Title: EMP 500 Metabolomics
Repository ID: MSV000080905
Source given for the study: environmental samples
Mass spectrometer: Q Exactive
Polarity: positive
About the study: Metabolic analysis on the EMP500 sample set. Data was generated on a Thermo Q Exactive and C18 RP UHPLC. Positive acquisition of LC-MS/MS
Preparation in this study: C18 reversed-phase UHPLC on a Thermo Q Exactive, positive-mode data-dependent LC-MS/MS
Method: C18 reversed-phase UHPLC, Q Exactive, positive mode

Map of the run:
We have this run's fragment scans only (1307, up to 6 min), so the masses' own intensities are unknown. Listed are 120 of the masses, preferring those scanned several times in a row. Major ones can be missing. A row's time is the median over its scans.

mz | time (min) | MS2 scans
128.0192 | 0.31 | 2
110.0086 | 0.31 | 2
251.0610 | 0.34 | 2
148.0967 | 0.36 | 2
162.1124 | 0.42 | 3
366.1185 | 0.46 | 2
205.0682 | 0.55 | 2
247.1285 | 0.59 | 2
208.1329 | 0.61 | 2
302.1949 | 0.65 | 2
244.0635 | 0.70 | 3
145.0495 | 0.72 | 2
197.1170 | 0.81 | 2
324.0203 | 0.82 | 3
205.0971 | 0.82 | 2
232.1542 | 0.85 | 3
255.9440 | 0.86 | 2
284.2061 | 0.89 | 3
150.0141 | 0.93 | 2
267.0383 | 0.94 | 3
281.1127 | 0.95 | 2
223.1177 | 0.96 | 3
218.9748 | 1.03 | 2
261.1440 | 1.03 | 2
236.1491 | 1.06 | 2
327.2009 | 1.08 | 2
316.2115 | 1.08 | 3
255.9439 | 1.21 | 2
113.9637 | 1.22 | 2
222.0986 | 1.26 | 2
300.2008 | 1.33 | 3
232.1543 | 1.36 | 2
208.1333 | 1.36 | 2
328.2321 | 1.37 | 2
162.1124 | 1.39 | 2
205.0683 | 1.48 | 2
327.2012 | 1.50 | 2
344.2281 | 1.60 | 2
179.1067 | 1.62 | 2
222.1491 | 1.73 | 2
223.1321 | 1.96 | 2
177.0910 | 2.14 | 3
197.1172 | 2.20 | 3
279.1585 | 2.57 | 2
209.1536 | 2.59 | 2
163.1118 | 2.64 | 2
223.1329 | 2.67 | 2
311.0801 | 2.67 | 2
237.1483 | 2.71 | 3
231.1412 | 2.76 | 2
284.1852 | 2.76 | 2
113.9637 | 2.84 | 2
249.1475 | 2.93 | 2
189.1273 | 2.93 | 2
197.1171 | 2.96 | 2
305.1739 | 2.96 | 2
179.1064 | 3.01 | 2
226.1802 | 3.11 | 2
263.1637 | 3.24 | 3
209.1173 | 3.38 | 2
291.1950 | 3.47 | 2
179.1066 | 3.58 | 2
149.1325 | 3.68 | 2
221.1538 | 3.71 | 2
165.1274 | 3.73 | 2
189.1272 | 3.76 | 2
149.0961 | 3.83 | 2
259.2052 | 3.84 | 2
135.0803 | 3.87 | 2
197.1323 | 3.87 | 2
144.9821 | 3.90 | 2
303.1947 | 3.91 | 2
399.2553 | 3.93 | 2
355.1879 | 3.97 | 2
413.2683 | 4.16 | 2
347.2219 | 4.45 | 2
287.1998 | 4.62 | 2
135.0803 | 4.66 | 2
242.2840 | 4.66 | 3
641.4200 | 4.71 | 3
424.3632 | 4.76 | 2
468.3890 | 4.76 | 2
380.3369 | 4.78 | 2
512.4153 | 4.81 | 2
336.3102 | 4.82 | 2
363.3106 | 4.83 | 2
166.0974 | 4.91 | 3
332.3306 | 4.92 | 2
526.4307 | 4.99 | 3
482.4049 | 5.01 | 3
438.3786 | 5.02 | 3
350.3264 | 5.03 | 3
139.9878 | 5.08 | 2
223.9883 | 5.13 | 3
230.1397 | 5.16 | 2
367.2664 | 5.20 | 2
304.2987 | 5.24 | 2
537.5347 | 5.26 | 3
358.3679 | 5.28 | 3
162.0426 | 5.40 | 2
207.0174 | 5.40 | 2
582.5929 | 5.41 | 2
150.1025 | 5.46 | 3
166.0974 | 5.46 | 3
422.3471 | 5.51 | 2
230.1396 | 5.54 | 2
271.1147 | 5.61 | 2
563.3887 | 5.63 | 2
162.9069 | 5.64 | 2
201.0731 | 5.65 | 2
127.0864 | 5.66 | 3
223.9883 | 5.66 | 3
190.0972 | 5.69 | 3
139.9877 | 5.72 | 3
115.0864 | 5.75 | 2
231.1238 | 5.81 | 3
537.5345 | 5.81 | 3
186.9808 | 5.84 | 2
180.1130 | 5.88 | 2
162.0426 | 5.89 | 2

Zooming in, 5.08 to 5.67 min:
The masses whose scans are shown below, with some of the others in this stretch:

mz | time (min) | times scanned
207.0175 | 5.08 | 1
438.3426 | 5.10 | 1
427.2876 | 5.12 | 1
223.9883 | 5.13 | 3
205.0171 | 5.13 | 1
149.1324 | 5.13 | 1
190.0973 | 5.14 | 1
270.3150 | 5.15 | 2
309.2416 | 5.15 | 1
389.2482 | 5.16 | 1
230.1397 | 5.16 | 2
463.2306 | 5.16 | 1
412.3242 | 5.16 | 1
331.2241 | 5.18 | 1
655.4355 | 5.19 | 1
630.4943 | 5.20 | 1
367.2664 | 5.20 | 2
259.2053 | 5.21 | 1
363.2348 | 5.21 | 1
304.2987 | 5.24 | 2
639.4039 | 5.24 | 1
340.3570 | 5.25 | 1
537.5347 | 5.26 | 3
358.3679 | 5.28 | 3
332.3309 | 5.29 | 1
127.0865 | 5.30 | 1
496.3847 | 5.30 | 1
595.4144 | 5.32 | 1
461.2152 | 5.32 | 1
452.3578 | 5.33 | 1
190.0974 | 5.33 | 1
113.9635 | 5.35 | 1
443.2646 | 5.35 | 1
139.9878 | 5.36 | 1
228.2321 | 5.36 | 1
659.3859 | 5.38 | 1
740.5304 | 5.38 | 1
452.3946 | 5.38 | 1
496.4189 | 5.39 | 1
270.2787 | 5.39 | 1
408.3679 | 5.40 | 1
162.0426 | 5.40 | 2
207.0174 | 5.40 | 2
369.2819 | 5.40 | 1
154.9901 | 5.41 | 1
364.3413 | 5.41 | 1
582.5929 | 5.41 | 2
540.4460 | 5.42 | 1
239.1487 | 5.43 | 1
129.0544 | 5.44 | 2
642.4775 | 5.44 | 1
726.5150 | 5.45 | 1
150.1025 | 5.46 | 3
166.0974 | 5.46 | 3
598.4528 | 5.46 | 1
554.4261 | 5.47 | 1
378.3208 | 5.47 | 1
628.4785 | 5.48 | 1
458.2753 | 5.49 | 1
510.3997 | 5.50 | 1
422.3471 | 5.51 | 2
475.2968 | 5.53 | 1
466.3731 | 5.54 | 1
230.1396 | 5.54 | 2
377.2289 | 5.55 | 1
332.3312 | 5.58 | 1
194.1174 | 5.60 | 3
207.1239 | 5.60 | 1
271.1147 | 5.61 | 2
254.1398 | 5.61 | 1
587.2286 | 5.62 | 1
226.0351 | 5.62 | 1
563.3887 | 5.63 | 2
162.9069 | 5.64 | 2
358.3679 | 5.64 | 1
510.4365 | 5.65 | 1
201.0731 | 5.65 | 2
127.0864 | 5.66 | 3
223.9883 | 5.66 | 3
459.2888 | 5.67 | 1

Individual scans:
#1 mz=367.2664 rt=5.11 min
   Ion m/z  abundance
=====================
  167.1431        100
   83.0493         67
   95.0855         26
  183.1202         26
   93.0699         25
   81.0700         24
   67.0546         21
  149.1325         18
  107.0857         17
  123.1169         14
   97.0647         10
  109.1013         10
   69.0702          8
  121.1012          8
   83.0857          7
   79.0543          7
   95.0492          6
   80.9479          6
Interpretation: By mass alone: 149.1325 C11H17+, 123.1169 C9H15+, 121.1012 C9H13+, 109.1013 C8H13+, 107.0857 C8H11+, 95.0855 C7H11+, 95.0492 C6H7O+, 93.0699 C7H9+, 83.0857 C6H11+, 83.0493 C5H7O+, 81.0700 C6H9+, 79.0543 C6H7+, 69.0702 C5H9+, 67.0546 C5H7+. Tentative formulas, best first: C22H39O2S+ 0.32. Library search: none.

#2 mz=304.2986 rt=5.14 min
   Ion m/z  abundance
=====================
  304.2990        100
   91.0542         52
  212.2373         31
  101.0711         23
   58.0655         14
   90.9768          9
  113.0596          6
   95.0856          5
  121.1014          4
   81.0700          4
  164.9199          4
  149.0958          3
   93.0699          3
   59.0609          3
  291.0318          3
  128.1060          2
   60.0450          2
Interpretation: [M]+ of C21H38N: Benzododecinium, CCCCCCCCCCCC[N+](C)(C)Cc1ccccc1, or an isomer much like it. Likely class: Benzene and substituted derivatives.
Annotated peaks: 304.2990 precursor; 212.2373 C14H30N+ loss of C7H8; 121.1014 C9H13+; 95.0856 C7H11+; 93.0699 C7H9+; 91.0542 C7H7+; 81.0700 C6H9+; 58.0655 C3H8N+

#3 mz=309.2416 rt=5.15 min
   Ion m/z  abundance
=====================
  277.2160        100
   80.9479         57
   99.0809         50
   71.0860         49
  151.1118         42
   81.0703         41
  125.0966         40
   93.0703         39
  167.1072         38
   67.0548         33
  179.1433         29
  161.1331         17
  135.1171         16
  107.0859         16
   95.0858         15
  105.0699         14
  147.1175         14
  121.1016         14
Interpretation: A weak lead: FA 18:3;O methyl ester, C19H32O3, [M+H]+.
Annotated peaks: 277.2160 C18H29O2+ loss of CH4O; 179.1433 C12H19O+; 167.1072 C10H15O2+; 161.1331 C12H17+; 151.1118 C10H15O+; 147.1175 C11H15+; 135.1171 C10H15+; 125.0966 C8H13O+; 121.1016 C9H13+; 107.0859 C8H11+; 105.0699 C8H9+; 99.0809 C6H11O+; 95.0858 C7H11+; 93.0703 C7H9+; 81.0703 C6H9+; 71.0860 C5H11+; 67.0548 C5H7+

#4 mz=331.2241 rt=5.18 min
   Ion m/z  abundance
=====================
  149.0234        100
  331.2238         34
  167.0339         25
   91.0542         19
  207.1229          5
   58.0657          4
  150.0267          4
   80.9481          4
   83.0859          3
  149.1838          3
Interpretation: Elutes with scan 3, and together they fit one molecule, C19H32O3, as [M+H]+ there and [M+Na]+ here. That would make the ion C19H32NaO3+.

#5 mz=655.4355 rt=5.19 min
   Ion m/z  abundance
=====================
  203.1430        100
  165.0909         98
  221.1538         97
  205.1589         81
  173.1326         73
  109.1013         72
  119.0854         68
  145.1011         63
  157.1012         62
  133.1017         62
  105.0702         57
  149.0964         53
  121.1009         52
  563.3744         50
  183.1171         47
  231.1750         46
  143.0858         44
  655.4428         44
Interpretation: Ion formula probably C43H59O5+.
Annotated peaks: 655.4428 precursor; 563.3744 C36H51O5+ loss of C7H8; 231.1750 C16H23O+; 221.1538 C14H21O2+; 205.1589 C14H21O+; 203.1430 C14H19O+; 183.1171 C14H15+; 173.1326 C13H17+; 165.0909 C10H13O2+; 157.1012 C12H13+; 149.0964 C10H13O+; 145.1011 C11H13+; 143.0858 C11H11+; 133.1017 C10H13+; 121.1009 C9H13+; 119.0854 C9H11+; 109.1013 C8H13+; 105.0702 C8H9+

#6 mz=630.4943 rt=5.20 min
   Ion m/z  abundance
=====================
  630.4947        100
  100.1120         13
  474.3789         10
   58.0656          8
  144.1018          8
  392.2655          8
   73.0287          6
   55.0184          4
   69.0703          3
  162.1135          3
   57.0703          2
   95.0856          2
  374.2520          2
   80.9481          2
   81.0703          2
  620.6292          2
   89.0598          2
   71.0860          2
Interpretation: Tentative formulas, best first: C35H68NO8+ 0.83. Under C35H68NO8+: fragment formulas: 474.3789 C26H52NO6+, 392.2655 C19H38NO7+, 374.2520 C19H36NO6+, 162.1135 C7H16NO3+, 144.1018 C7H14NO2+, 100.1120 C6H14N+, 95.0856 C7H11+, 81.0703 C6H9+, 73.0287 C3H5O2+, 71.0860 C5H11+, 69.0703 C5H9+, 58.0656 C3H8N+, 57.0703 C4H9+, 55.0184 C3H3O+. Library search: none.

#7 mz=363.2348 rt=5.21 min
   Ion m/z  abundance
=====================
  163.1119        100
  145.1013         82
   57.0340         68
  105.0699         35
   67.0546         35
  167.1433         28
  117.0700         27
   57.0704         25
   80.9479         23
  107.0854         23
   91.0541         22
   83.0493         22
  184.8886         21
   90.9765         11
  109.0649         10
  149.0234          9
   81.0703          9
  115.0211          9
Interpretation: Tentative formulas, best first: C22H35O2S+ 0.72. Under C22H35O2S+: assigned product ions: 167.1433 C11H19O+, 163.1119 C11H15O+, 145.1013 C11H13+, 117.0700 C9H9+, 115.0211 C5H7OS+, 109.0649 C7H9O+, 107.0854 C8H11+, 105.0699 C8H9+, 91.0541 C7H7+, 83.0493 C5H7O+, 81.0703 C6H9+, 67.0546 C5H7+, 57.0704 C4H9+, 57.0340 C3H5O+. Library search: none.

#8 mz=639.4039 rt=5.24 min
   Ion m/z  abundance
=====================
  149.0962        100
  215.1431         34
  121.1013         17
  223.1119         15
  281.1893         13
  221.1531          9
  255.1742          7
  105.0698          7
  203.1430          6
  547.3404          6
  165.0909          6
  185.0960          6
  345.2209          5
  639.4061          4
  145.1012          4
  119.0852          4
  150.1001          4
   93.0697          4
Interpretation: Ion formula probably C42H55O5+.
Annotated peaks: 639.4061 precursor; 547.3404 C35H47O5+ loss of C7H8; 345.2209 C25H29O+; 281.1893 C20H25O+; 255.1742 C18H23O+; 223.1119 C16H15O+; 221.1531 C14H21O2+; 215.1431 C15H19O+; 203.1430 C14H19O+; 185.0960 C13H13O+; 165.0909 C10H13O2+; 149.0962 C10H13O+; 145.1012 C11H13+; 121.1013 C9H13+; 119.0852 C9H11+; 105.0698 C8H9+; 93.0697 C7H9+

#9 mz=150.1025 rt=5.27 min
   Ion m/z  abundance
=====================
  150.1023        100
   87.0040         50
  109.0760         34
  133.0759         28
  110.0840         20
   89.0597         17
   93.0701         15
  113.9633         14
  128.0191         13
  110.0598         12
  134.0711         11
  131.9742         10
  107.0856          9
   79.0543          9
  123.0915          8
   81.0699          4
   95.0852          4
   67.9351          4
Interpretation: Ion formula C8H12N3+; adduct and structure open. A better scan would help confirm this.

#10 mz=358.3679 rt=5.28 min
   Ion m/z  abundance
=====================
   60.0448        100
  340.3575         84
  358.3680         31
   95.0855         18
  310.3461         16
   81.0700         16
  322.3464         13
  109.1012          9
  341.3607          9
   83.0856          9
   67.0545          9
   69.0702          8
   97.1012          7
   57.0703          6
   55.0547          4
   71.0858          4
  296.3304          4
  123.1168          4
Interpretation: C22H48NO2+; most likely C22H47NO2 as [M+H]+. No structure assigned.
Annotated peaks: 358.3680 precursor; 340.3575 C22H46NO+ loss of H2O; 322.3464 C22H44N+ loss of 2 H2O; 310.3461 C21H44N+ loss of CH4O2; 109.1012 C8H13+; 97.1012 C7H13+; 95.0855 C7H11+; 83.0856 C6H11+; 81.0700 C6H9+; 71.0858 C5H11+; 69.0702 C5H9+; 67.0545 C5H7+; 60.0448 C2H6NO+; 57.0703 C4H9+; 55.0547 C4H7+

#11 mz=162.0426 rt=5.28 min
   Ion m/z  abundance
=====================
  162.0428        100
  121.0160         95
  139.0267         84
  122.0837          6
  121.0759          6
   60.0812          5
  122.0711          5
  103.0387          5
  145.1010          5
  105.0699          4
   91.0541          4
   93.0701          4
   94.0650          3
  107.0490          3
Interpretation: Reads as calcium adduct ion (CaC2H10N4O2+).

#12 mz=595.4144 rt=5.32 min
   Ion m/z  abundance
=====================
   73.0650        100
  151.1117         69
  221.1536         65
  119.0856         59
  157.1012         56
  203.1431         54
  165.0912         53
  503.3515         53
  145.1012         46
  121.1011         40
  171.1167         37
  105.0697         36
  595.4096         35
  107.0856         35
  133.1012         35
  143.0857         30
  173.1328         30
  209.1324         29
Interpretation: Tentative formulas, best first: C41H55O3+ 0.75; C34H60O6P+ 0.09. If right, neutral C41H54O3, [M+H]+. Under C41H55O3+: assigned ions: 503.3515 C34H47O3+, 221.1536 C14H21O2+, 209.1324 C16H17+, 203.1431 C14H19O+, 173.1328 C13H17+, 171.1167 C13H15+, 165.0912 C10H13O2+, 157.1012 C12H13+, 151.1117 C10H15O+, 145.1012 C11H13+, 143.0857 C11H11+, 133.1012 C10H13+, 121.1011 C9H13+, 119.0856 C9H11+, 107.0856 C8H11+, 105.0697 C8H9+, 73.0650 C4H9O+. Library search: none.

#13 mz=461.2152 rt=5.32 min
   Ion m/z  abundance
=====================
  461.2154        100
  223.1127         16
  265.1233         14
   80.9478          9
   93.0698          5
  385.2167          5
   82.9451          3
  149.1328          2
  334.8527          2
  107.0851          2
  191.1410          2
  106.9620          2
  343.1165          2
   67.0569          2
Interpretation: By mass alone: 149.1328 C11H17+, 107.0851 C8H11+, 93.0698 C7H9+. No formula scored well. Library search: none.

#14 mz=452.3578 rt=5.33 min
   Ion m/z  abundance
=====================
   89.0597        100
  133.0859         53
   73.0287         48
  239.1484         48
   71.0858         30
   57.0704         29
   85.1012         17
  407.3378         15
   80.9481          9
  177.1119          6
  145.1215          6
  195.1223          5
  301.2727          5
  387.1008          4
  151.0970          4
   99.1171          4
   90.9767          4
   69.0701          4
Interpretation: C23H50NO7+; most likely C23H46O7 as [M+NH4]+. No structure assigned. Likely class: Carboxylic acids and derivatives.
Candidates for C23H46O7 [M+NH4]+, with the chance of each: CCCCCCCCCCCCOCCOCCOCCOCCOCCOC=O (in silico): 0.09; C=CCCCCCCCCCOCCOCCOCCOCCOCCOCCO: 0.07; something else: 0.84
Annotated peaks: 407.3378 C22H47O6+ loss of CH3NO; 301.2727 C18H37O3+; 239.1484 C10H23O6+; 195.1223 C8H19O5+; 177.1119 C8H17O4+; 151.0970 C6H15O4+; 145.1215 C8H17O2+; 133.0859 C6H13O3+; 99.1171 C7H15+; 89.0597 C4H9O2+; 85.1012 C6H13+; 73.0287 C3H5O2+; 71.0858 C5H11+; 69.0701 C5H9+; 57.0704 C4H9+

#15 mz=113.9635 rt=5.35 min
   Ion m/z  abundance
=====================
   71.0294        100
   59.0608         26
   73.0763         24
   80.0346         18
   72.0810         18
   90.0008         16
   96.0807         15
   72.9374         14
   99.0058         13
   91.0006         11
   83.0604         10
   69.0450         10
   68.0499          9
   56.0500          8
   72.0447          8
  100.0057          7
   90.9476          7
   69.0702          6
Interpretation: No formula scored well. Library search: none.

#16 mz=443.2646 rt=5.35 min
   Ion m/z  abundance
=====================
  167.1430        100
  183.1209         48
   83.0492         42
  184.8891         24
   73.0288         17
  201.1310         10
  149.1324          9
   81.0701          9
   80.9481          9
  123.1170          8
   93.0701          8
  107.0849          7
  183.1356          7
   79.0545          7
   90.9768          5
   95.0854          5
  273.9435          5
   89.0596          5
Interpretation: By mass alone: 149.1324 C11H17+, 123.1170 C9H15+, 107.0849 C8H11+, 95.0854 C7H11+, 93.0701 C7H9+, 83.0492 C5H7O+, 81.0701 C6H9+, 79.0545 C6H7+, 73.0288 C3H5O2+. No formula scored well. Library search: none.

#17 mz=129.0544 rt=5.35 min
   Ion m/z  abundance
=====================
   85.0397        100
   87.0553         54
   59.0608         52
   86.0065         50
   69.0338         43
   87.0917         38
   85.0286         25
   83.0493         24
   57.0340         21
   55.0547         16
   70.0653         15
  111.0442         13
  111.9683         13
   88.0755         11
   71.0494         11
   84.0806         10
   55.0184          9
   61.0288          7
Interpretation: Neutral losses: H2O to 111.0442, CH2O2 to 83.0493, C2H4O2 to 69.0338, C2H2O3 to 55.0547. By mass alone: 111.0442 C6H7O2+, 87.0553 C3H7N2O+, 85.0397 C3H5N2O+, 85.0286 C4H5O2+, 83.0493 C5H7O+, 71.0494 C4H7O+, 69.0338 C4H5O+, 61.0288 C2H5O2+, 59.0608 C2H7N2+, 57.0340 C3H5O+, 55.0547 C4H7+, 55.0184 C3H3O+. No formula scored well. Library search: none.

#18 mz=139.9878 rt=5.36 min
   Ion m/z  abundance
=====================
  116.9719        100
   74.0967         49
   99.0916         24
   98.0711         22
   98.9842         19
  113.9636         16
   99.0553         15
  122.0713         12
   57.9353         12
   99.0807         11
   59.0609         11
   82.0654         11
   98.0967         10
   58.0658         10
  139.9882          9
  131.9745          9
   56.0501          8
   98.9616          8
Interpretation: Reads as nickel adduct ion (NiC4H6N2+).

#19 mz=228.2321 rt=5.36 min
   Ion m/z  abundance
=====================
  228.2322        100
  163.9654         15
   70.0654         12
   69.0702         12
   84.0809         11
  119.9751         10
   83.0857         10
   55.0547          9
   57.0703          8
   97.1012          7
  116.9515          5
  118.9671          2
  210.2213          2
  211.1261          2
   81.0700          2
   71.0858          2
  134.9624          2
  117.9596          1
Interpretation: C14H30NO+; most likely C14H29NO as [M+H]+. No structure assigned.
Annotated peaks: 228.2322 precursor; 210.2213 C14H28N+ loss of H2O; 97.1012 C7H13+; 84.0809 C5H10N+; 83.0857 C6H11+; 81.0700 C6H9+; 71.0858 C5H11+; 70.0654 C4H8N+; 69.0702 C5H9+; 57.0703 C4H9+; 55.0547 C4H7+

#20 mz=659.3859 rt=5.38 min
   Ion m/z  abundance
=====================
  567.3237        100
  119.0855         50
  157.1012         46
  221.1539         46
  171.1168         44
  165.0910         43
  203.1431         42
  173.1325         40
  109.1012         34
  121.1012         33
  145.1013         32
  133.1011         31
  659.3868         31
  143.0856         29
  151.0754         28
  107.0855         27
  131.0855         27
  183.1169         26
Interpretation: By mass alone: 173.1325 C13H17+, 171.1168 C13H15+, 157.1012 C12H13+, 145.1013 C11H13+, 143.0856 C11H11+, 133.1011 C10H13+, 131.0855 C10H11+, 121.1012 C9H13+, 119.0855 C9H11+, 109.1012 C8H13+, 107.0855 C8H11+. Tentative formulas, best first: C41H56O5P+ 0.13. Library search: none.

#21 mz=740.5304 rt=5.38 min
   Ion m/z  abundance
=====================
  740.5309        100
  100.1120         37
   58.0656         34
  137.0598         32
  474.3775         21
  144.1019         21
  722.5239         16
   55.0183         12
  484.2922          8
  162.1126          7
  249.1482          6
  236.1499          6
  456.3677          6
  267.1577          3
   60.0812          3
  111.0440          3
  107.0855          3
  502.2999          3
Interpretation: Tentative formulas, best first: C41H74NO10+ 0.71. Under C41H74NO10+: fragment formulas: 722.5239 C41H72NO9+, 502.2999 C25H44NO9+, 484.2922 C25H42NO8+, 474.3775 C26H52NO6+, 456.3677 C26H50NO5+, 267.1577 C15H23O4+, 249.1482 C15H21O3+, 236.1499 C10H22NO5+, 162.1126 C7H16NO3+, 144.1019 C7H14NO2+, 137.0598 C8H9O2+, 111.0440 C6H7O2+, 107.0855 C8H11+, 100.1120 C6H14N+, 60.0812 C3H10N+, 58.0656 C3H8N+, 55.0183 C3H3O+. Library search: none.

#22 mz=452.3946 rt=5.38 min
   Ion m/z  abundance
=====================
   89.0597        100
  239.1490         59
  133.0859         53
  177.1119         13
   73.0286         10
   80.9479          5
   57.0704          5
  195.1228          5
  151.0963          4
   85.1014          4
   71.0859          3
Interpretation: [M+NH4]+ of C24H50O6; probably CCCCCCCCCCCCCCOCCOCCOCCOCCOCCO or a near isomer. Likely class: Organooxygen compounds.
Annotated peaks: 239.1490 C10H23O6+; 195.1228 C8H19O5+; 73.0286 C3H5O2+; 57.0704 C4H9+

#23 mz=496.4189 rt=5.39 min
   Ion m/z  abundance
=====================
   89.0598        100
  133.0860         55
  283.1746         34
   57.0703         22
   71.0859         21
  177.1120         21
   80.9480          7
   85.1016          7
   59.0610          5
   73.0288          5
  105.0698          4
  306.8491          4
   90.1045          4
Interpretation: Tentatively 3,6,9,12,15,18-Hexaoxadotriacontan-1-ol, CCCCCCCCCCCCCCOCCOCCOCCOCCOCCOCCO or a related isomer (C26H54O7, [M+NH4]+). Likely class: Organooxygen compounds.
Annotated peaks: 283.1746 C12H27O7+; 85.1016 C6H13+; 73.0288 C3H5O2+; 71.0859 C5H11+; 57.0703 C4H9+

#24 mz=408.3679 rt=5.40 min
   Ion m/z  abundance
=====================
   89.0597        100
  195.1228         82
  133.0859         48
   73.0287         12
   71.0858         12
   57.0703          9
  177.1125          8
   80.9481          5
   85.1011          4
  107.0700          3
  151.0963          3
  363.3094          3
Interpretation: Tentatively 2-[2-[2-(2-tetradecoxyethoxy)ethoxy]ethoxy]ethanol, CCCCCCCCCCCCCCOCCOCCOCCOCCO or a related isomer (C22H46O5, [M+NH4]+). Likely class: Organooxygen compounds.
Annotated peaks: 195.1228 C8H19O5+; 85.1011 C6H13+; 73.0287 C3H5O2+; 71.0858 C5H11+; 57.0703 C4H9+

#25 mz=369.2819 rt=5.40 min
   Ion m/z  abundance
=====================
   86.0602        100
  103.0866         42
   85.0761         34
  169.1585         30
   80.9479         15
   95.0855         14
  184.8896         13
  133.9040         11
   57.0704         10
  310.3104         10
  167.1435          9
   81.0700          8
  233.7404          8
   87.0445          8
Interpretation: By mass alone: 167.1435 C11H19O+, 103.0866 C4H11N2O+, 95.0855 C7H11+, 87.0445 C4H7O2+, 86.0602 C4H8NO+, 85.0761 C4H9N2+, 81.0700 C6H9+, 57.0704 C4H9+. No formula scored well. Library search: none.

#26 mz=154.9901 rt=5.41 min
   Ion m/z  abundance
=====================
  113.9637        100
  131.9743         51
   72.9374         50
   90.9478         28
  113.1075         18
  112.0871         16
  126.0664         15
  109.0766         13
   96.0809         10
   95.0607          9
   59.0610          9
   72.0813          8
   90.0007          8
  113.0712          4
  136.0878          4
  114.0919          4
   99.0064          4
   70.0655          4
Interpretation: Likely inorganic or metal-containing ion.

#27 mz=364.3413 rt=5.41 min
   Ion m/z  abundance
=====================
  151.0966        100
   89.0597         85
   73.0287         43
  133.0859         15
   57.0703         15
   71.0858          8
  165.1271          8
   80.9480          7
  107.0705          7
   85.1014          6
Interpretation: [M+NH4]+ of C20H42O4; probably 2-[2-(2-tetradecoxyethoxy)ethoxy]ethanol, CCCCCCCCCCCCCCOCCOCCOCCO or a near isomer. Likely class: Organooxygen compounds.
Annotated peaks: 165.1271 C11H17O+; 151.0966 C6H15O4+; 107.0705 C4H11O3+; 85.1014 C6H13+; 73.0287 C3H5O2+; 71.0858 C5H11+; 57.0703 C4H9+

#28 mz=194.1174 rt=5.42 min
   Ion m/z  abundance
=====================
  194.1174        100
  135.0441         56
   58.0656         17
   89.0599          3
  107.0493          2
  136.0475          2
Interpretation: [M]+ of C11H16NO2; best candidate, uncertain: (4-carboxyphenyl)methyl-trimethylazanium, C[N+](C)(C)Cc1ccc(C(=O)O)cc1.
Candidates for C11H16NO2 [M]+, with the chance of each: (4-carboxyphenyl)methyl-trimethylazanium, C[N+](C)(C)Cc1ccc(C(=O)O)cc1: 0.58; (3-carboxyphenyl)methyl-trimethylazanium, C[N+](C)(C)Cc1cccc(C(=O)O)c1: 0.06; something else: 0.36
Annotated peaks: 194.1174 precursor; 135.0441 C8H7O2+ loss of C3H9N; 107.0493 C7H7O+ loss of C4H9NO; 58.0656 C3H8N+

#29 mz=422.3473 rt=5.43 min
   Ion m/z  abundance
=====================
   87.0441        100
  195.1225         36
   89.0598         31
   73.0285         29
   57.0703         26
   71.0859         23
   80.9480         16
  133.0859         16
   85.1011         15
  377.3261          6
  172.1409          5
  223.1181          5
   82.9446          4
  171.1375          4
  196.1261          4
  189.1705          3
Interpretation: Tentatively 2-[2-[2-(2-dodecoxyethoxy)ethoxy]ethoxy]ethyl acetate, CCCCCCCCCCCCOCCOCCOCCOCCOC(C)=O or a related isomer (C22H44O6, [M+NH4]+).
Candidates for C22H44O6 [M+NH4]+, with the chance of each: 2-[2-[2-(2-dodecoxyethoxy)ethoxy]ethoxy]ethyl acetate, CCCCCCCCCCCCOCCOCCOCCOCCOC(C)=O: 0.40; CCCCCCCCCCCCOCCOCCOCCOCCOCC=O: 0.05; something else: 0.55
Annotated peaks: 377.3261 C21H45O5+ loss of CH3NO; 223.1181 C9H19O6+; 195.1225 C8H19O5+; 171.1375 C10H19O2+; 87.0441 C4H7O2+; 85.1011 C6H13+; 73.0285 C3H5O2+; 71.0859 C5H11+; 57.0703 C4H9+

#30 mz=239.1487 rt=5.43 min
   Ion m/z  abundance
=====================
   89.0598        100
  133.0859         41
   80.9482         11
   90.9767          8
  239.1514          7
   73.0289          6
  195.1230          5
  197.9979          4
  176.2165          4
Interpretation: [M+H]+ of C10H22O6, probably pentaethylene glycol, OCCOCCOCCOCCOCCO. Likely class: Organooxygen compounds.
Candidates for C10H22O6 [M+H]+, with the chance of each: pentaethylene glycol, OCCOCCOCCOCCOCCO: 0.74; something else: 0.26
Annotated peaks: 239.1514 precursor; 195.1230 C8H19O5+ loss of C2H4O; 133.0859 C6H13O3+ (*CCOCCOCCO); 89.0598 C4H9O2+ (*CCOCCO); 73.0289 C3H5O2+

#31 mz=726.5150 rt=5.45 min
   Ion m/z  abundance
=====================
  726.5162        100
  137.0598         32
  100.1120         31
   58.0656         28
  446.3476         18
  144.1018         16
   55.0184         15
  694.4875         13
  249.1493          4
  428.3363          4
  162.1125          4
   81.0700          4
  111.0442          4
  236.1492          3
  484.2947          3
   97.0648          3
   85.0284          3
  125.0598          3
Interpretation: Neutral losses: CH4O to 694.4875. Tentative formulas, best first: C40H72NO10+ 0.73. Under C40H72NO10+: assigned ions: 694.4875 C39H68NO9+, 446.3476 C24H48NO6+, 428.3363 C24H46NO5+, 249.1493 C15H21O3+, 236.1492 C10H22NO5+, 162.1125 C7H16NO3+, 144.1018 C7H14NO2+, 137.0598 C8H9O2+, 125.0598 C7H9O2+, 111.0442 C6H7O2+, 100.1120 C6H14N+, 97.0648 C6H9O+, 85.0284 C4H5O2+, 81.0700 C6H9+, 58.0656 C3H8N+, 55.0184 C3H3O+. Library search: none.

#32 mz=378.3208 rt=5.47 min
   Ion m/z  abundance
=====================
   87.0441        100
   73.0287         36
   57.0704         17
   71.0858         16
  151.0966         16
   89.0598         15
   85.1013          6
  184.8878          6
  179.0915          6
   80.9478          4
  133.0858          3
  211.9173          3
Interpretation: Tentatively 2-[2-(2-dodecoxyethoxy)ethoxy]ethyl acetate, CCCCCCCCCCCCOCCOCCOCCOC(C)=O or a related isomer (C20H40O5, [M+NH4]+).
Annotated peaks: 179.0915 C7H15O5+; 151.0966 C6H15O4+; 87.0441 C4H7O2+; 85.1013 C6H13+; 73.0287 C3H5O2+; 71.0858 C5H11+; 57.0704 C4H9+

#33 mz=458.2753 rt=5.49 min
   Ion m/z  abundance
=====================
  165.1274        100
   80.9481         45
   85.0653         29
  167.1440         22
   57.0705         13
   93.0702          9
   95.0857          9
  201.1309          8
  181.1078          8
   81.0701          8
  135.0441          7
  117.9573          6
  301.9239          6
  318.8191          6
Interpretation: By mass alone: 167.1440 C11H19O+, 95.0857 C7H11+, 93.0702 C7H9+, 85.0653 C5H9O+, 81.0701 C6H9+, 57.0705 C4H9+. No formula scored well. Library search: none.

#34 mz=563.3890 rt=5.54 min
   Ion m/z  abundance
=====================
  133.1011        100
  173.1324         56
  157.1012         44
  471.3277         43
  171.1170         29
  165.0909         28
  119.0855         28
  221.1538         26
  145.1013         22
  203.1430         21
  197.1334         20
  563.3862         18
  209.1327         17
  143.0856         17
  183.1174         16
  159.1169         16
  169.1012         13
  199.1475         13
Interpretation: C40H51O2+; most likely C40H50O2 as [M+H]+. No structure assigned. Likely class: Prenol lipids.
Annotated peaks: 563.3862 precursor; 471.3277 C33H43O2+ loss of C7H8; 221.1538 C14H21O2+; 209.1327 C16H17+; 203.1430 C14H19O+; 199.1475 C15H19+; 197.1334 C15H17+; 183.1174 C14H15+; 173.1324 C13H17+; 171.1170 C13H15+; 169.1012 C13H13+; 165.0909 C10H13O2+; 159.1169 C12H15+; 157.1012 C12H13+; 145.1013 C11H13+; 143.0856 C11H11+; 133.1011 C10H13+; 119.0855 C9H11+

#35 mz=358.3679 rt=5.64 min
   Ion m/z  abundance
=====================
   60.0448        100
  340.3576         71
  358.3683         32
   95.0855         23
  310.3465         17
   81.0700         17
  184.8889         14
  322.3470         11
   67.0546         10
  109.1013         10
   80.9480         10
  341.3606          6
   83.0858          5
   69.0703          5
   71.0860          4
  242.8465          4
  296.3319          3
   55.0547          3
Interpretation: C22H48NO2+; most likely C22H47NO2 as [M+H]+. No structure assigned.
Annotated peaks: 358.3683 precursor; 340.3576 C22H46NO+ loss of H2O; 322.3470 C22H44N+ loss of 2 H2O; 310.3465 C21H44N+ loss of CH4O2; 109.1013 C8H13+; 95.0855 C7H11+; 83.0858 C6H11+; 81.0700 C6H9+; 71.0860 C5H11+; 69.0703 C5H9+; 67.0546 C5H7+; 60.0448 C2H6NO+

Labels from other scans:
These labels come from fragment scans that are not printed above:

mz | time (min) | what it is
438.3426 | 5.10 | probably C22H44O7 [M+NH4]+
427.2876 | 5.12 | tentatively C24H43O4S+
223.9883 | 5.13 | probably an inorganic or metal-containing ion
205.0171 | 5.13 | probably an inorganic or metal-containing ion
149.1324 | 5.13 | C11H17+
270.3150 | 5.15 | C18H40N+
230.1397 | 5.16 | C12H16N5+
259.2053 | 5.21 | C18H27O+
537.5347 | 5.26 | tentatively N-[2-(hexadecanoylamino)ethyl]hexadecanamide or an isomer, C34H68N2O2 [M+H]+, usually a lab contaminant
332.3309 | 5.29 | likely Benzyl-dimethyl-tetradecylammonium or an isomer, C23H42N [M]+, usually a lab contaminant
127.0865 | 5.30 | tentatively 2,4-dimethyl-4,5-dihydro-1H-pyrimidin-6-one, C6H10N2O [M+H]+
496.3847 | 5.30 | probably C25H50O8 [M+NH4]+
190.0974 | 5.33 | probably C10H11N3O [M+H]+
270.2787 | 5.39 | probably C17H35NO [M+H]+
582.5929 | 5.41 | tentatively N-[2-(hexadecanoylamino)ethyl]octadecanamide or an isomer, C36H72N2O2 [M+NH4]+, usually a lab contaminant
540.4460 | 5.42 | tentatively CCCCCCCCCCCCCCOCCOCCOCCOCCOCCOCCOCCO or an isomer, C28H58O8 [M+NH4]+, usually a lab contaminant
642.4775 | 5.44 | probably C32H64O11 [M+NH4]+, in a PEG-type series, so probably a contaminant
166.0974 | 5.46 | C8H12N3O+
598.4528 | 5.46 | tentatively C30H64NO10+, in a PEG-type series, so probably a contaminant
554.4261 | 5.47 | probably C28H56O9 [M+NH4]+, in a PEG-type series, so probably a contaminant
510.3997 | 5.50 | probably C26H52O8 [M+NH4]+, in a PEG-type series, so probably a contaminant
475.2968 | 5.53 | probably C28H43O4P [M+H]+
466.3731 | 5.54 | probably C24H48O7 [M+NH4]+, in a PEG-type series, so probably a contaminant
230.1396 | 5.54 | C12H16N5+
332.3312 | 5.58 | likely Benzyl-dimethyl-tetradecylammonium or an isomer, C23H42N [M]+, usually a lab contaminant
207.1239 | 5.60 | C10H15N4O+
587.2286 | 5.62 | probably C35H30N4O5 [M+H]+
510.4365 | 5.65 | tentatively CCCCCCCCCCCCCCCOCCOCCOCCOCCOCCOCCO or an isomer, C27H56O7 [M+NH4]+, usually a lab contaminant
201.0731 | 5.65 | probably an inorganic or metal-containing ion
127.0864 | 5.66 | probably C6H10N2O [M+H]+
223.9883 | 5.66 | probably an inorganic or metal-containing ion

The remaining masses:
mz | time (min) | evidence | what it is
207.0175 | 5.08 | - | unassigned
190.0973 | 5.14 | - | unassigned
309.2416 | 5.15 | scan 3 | tentatively FA 18:3;O methyl ester, C19H32O3 [M+H]+
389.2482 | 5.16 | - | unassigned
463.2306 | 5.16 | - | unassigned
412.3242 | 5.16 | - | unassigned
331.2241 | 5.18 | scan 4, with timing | probably [M+Na]+ of the molecule that gives 309.2416 (tentatively FA 18:3;O methyl ester)
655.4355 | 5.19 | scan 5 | tentatively C43H59O5+
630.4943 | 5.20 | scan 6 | unassigned
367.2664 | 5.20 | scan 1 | unassigned
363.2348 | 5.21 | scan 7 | unassigned
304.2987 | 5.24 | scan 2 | Benzododecinium or an isomer, C21H38N [M]+, usually a lab contaminant
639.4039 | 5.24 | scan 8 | tentatively C42H55O5+
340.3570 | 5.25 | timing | probably [M+H-H2O]+ of the molecule that gives 358.3679 (C22H47NO2)
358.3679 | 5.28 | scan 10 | probably C22H47NO2 [M+H]+
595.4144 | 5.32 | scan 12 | unassigned
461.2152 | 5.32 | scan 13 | unassigned
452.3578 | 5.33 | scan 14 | probably C23H46O7 [M+NH4]+
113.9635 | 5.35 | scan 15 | unassigned
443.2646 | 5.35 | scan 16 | unassigned
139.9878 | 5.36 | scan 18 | probably a nickel adduct ion
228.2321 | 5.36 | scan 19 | probably C14H29NO [M+H]+
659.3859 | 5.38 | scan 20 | unassigned
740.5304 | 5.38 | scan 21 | unassigned
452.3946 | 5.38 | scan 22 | likely CCCCCCCCCCCCCCOCCOCCOCCOCCOCCO or an isomer, C24H50O6 [M+NH4]+, usually a lab contaminant
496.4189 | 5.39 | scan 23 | tentatively 3,6,9,12,15,18-Hexaoxadotriacontan-1-ol or an isomer, C26H54O7 [M+NH4]+, usually a lab contaminant
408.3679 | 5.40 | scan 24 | tentatively 2-[2-[2-(2-tetradecoxyethoxy)ethoxy]ethoxy]ethanol or an isomer, C22H46O5 [M+NH4]+, usually a lab contaminant
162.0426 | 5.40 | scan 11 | probably a calcium adduct ion
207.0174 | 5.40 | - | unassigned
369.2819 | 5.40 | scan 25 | unassigned
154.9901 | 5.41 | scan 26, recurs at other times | probably an inorganic or metal-containing ion (perhaps background, or a peak's tail)
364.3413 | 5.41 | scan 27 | likely 2-[2-(2-tetradecoxyethoxy)ethoxy]ethanol or an isomer, C20H42O4 [M+NH4]+, usually a lab contaminant
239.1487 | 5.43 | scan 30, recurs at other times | likely pentaethylene glycol, C10H22O6 [M+H]+, usually a lab contaminant (perhaps background, or a peak's tail)
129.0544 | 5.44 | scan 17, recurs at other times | unassigned (perhaps background, or a peak's tail)
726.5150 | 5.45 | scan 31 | unassigned
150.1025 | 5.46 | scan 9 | probably C8H12N3+
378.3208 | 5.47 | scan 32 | tentatively 2-[2-(2-dodecoxyethoxy)ethoxy]ethyl acetate or an isomer, C20H40O5 [M+NH4]+, usually a lab contaminant
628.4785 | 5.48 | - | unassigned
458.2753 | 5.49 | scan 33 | unassigned
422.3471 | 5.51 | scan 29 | tentatively 2-[2-[2-(2-dodecoxyethoxy)ethoxy]ethoxy]ethyl acetate or an isomer, C22H44O6 [M+NH4]+, usually a lab contaminant
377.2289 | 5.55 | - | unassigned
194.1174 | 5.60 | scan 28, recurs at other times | tentatively (4-carboxyphenyl)methyl-trimethylazanium, C11H16NO2 [M]+, usually a lab contaminant (perhaps background, or a peak's tail)
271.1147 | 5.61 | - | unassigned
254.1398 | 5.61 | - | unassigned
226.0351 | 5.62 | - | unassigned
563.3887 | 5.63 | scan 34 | probably C40H50O2 [M+H]+
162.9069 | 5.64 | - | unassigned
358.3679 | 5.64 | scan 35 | probably C22H47NO2 [M+H]+
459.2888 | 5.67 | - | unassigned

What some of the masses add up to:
- At 5.15 min, 2 masses probably come from one molecule, tentatively FA 18:3;O methyl ester (C19H32O3): 309.2416 [M+H]+ and 331.2241 [M+Na]+.
- At 5.28 min, 2 masses probably come from one molecule, C22H47NO2: 358.3679 [M+H]+ and 340.3570 [M+H-H2O]+.